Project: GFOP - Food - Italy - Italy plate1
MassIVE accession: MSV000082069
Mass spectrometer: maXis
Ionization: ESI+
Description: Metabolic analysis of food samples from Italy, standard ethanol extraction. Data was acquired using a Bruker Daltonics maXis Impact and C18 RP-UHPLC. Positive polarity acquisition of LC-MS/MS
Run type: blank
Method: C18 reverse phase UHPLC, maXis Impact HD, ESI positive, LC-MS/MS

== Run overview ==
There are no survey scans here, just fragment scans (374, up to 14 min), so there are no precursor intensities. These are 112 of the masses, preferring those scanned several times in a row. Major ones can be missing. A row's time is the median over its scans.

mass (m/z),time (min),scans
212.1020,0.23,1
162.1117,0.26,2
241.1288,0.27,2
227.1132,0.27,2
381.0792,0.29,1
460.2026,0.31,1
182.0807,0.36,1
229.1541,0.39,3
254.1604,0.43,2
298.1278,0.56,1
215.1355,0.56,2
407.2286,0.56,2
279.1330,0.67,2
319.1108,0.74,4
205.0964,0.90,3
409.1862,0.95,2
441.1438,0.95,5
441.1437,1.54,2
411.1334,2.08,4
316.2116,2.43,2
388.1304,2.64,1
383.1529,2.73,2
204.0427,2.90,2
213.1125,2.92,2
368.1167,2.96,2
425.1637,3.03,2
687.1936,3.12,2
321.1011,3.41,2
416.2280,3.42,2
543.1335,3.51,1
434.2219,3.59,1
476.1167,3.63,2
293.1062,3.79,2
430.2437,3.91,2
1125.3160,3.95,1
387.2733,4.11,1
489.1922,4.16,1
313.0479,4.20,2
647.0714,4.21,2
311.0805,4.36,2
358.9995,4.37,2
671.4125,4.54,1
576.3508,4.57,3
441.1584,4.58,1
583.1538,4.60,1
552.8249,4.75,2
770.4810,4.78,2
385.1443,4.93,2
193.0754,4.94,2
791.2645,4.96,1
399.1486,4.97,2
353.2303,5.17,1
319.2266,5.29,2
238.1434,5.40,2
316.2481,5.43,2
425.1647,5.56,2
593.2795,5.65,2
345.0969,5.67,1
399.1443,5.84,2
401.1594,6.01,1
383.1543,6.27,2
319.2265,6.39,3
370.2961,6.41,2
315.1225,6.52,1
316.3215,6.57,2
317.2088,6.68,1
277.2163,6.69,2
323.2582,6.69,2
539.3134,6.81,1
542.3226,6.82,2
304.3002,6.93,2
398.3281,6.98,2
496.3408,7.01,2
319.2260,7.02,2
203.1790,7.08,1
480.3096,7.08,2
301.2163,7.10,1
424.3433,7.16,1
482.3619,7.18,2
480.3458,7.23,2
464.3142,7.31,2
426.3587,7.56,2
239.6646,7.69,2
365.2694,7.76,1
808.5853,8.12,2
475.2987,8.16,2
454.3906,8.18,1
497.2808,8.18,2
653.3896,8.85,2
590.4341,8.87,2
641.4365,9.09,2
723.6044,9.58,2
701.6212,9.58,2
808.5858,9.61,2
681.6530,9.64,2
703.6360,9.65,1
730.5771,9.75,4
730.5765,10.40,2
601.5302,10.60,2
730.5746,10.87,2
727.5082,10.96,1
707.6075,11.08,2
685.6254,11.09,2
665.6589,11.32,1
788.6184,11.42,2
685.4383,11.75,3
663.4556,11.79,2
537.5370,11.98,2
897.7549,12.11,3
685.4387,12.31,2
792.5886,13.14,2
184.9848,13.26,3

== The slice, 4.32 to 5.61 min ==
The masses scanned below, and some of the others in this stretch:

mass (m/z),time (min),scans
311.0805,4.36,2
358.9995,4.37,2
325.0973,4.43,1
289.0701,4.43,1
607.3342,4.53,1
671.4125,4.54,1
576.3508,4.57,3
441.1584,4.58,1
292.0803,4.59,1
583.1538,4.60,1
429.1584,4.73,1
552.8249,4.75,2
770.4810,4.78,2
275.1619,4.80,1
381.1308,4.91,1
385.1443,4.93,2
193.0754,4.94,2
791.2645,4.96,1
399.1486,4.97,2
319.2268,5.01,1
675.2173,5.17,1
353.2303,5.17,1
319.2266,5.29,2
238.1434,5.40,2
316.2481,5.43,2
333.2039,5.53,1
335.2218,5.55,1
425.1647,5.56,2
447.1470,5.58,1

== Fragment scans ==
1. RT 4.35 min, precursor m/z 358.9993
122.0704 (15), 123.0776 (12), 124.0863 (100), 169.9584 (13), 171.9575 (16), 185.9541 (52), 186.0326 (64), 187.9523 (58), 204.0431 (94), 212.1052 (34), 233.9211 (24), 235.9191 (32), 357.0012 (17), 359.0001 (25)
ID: No confident formula. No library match.

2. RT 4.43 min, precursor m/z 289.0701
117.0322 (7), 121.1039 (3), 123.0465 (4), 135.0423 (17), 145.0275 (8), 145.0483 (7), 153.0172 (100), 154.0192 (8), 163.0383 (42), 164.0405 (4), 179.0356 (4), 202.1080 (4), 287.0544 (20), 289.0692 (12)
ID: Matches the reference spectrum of Eriodictyol. Formula C15H12O6, ion [M+H]+, structure O=C1CC(c2ccc(O)c(O)c2)Oc2cc(O)cc(O)c21. Alternative with the same formula: O=C1c2cc(O)cc(O)c2OCC1c1ccc(O)c(O)c1. Belongs to Phenylpropanoids and polyketides / Flavonoids.
Fragment ions: 117.0322 C8H5O+; 135.0423 C8H7O2+; 145.0275 C9H5O2+; 153.0172 C7H5O4+; 163.0383 C9H7O3+; 289.0692 C15H13O6+ (precursor)

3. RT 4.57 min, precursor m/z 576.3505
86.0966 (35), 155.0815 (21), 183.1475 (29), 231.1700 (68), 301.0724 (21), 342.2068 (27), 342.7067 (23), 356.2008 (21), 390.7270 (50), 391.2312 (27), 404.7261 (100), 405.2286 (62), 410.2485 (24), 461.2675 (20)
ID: Tentative composition C28H46N7O6+. This spectrum alone may not be enough to confirm it. Estimated probability 0.59.
Fragment ions: 86.0966 C5H12N+; 155.0815 C7H11N2O2+; 183.1475 C10H19N2O+; 231.1700 C11H23N2O3+

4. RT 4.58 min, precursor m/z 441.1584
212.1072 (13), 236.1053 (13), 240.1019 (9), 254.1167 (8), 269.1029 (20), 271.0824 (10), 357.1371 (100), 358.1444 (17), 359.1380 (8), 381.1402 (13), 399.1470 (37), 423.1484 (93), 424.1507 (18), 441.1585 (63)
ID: Mass differences fit H2O to 423.1484, C2H2O to 399.1470. Tentative formulas, best first: C22H25N4O4S+ 0.27. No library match.

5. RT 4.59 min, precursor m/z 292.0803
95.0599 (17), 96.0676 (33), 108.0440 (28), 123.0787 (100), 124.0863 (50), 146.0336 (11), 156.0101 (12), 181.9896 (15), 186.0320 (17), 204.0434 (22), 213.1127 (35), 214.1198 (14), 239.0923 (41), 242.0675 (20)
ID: No confident formula. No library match.

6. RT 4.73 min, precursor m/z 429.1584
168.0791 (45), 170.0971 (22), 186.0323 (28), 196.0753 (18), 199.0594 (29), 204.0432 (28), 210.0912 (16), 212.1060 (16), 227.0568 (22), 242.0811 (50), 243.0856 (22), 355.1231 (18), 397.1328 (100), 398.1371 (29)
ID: Ion C21H25N4O4S+, likely [M+H]+ of C21H24N4O4S; structure open. Estimated probability 0.75.
Fragment ions: 170.0971 C12H12N+; 199.0594 C10H7N4O+; 242.0811 C14H12NO3+; 355.1231 C18H19N4O2S+ (loss of C3H6O2); 397.1328 C20H21N4O3S+ (loss of CH4O)

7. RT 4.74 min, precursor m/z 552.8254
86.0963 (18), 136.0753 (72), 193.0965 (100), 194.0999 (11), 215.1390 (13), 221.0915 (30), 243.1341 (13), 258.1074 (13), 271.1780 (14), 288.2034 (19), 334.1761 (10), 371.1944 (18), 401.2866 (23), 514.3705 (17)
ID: Low-mass fragments fit 86.0963 C5H12N+. No confident formula. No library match.

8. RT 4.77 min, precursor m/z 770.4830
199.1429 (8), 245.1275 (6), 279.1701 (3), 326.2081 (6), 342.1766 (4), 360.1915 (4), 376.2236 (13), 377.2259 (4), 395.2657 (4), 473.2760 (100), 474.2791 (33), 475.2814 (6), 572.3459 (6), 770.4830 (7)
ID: Ion C40H64N7O8+, likely [M+H]+ of C40H63N7O8; structure open. Estimated probability 0.96. Likely class: Polypeptides.
Possible structures for C40H63N7O8 [M+H]+ (probability): CC(C)CC(NC(=O)C(Cc1ccccc1)NC(=O)C1CCCN1C(=O)C1CCCN1C(=O)C(NC(=O)C(NC(=O)C(N)C(C)C)C(C)C)C(C)C)C(=O)O (in silico), p=15%; something else, p=85%
Fragment ions: 199.1429 C10H19N2O2+; 245.1275 C14H17N2O2+; 342.1766 C14H24N5O5+; 572.3459 C30H46N5O6+; 770.4830 C40H64N7O8+ (precursor)

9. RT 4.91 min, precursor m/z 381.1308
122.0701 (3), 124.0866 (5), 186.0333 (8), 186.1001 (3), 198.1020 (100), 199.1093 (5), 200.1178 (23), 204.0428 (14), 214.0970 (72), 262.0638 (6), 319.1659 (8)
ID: Tentative formulas, best first: C16H22N4O5P+ 0.10. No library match.

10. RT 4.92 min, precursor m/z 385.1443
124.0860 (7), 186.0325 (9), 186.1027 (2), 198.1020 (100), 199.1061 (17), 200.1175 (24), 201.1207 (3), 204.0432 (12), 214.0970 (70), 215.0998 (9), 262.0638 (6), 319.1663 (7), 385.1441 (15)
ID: Ion C18H21N6O2S+, likely [M+H]+ of C18H20N6O2S; structure open. Estimated probability 0.97. Likely class: Benzene and substituted derivatives.
Possible structures for C18H20N6O2S [M+H]+ (probability): Cc1cc(C)nc(Nc2ccc(S(=O)(=O)Nc3nc(C)cc(C)n3)cc2)n1 (in silico), p=23%; something else, p=77%
Fragment ions: 124.0860 C6H10N3+; 200.1175 C12H14N3+; 214.0970 C12H12N3O+; 262.0638 C12H12N3O2S+; 319.1663 C18H19N6+ (loss of H2O2S); 385.1441 C18H21N6O2S+ (precursor)

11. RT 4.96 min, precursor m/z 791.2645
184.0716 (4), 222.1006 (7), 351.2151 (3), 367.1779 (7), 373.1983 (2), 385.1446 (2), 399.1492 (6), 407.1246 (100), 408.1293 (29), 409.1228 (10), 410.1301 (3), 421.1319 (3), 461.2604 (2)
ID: Elutes with scan 10, and the two masses fit one molecule, C18H20N6O2S, as [M+H]+ there and [2M+Na]+ here. So this ion is probably C36H40N12NaO4S2+.

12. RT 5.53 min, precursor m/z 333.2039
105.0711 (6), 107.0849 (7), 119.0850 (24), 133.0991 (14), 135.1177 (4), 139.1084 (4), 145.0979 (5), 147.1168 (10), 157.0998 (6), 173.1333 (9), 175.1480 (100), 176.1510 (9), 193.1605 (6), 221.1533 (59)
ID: Tentative composition C20H29O4+. Estimated probability 0.70.
Fragment ions: 105.0711 C8H9+; 107.0849 C8H11+; 119.0850 C9H11+; 135.1177 C10H15+; 147.1168 C11H15+; 157.0998 C12H13+; 173.1333 C13H17+; 175.1480 C13H19+; 221.1533 C14H21O2+

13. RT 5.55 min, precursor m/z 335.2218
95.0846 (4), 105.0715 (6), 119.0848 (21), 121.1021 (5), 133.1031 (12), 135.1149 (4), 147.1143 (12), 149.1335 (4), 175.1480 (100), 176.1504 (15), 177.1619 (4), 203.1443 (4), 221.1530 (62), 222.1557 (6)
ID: Ion C20H31O4+, likely [M+H]+ of C20H30O4; structure open. Estimated probability 0.76.
Fragment ions: 95.0846 C7H11+; 119.0848 C9H11+; 121.1021 C9H13+; 135.1149 C10H15+; 149.1335 C11H17+; 175.1480 C13H19+; 177.1619 C13H21+; 203.1443 C14H19O+; 221.1530 C14H21O2+

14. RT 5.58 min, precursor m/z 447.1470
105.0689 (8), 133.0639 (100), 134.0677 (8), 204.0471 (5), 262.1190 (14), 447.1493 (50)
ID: No confident formula. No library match.

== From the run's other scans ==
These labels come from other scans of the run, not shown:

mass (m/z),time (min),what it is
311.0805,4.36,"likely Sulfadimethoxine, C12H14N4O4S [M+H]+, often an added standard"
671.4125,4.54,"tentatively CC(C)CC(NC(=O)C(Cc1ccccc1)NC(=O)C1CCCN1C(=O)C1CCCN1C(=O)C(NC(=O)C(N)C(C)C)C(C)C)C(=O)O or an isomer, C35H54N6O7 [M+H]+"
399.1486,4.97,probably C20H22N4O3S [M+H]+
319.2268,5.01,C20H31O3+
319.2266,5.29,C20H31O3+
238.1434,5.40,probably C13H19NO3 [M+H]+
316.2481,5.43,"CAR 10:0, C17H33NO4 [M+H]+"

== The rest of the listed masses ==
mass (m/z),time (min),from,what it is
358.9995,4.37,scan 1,no label
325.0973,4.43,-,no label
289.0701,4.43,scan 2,"putatively Eriodictyol or an isomer, C15H12O6 [M+H]+"
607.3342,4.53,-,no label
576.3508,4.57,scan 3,tentatively C28H46N7O6+
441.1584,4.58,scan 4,no label
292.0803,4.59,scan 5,no label
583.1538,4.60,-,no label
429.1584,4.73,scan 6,probably C21H24N4O4S [M+H]+
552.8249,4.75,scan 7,no label
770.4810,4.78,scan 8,probably C40H63N7O8 [M+H]+
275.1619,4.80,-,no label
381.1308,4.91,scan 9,no label
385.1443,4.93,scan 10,probably C18H20N6O2S [M+H]+
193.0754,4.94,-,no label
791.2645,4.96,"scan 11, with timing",probably [2M+Na]+ of the molecule that gives 385.1443 (C18H20N6O2S)
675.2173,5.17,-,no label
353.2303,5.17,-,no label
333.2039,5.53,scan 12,tentatively C20H29O4+
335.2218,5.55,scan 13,probably C20H30O4 [M+H]+
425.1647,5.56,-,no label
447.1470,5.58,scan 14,no label

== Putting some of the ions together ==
- At 4.93 min, 2 masses probably come from one molecule, C18H20N6O2S: 385.1443 [M+H]+ and 791.2645 [2M+Na]+.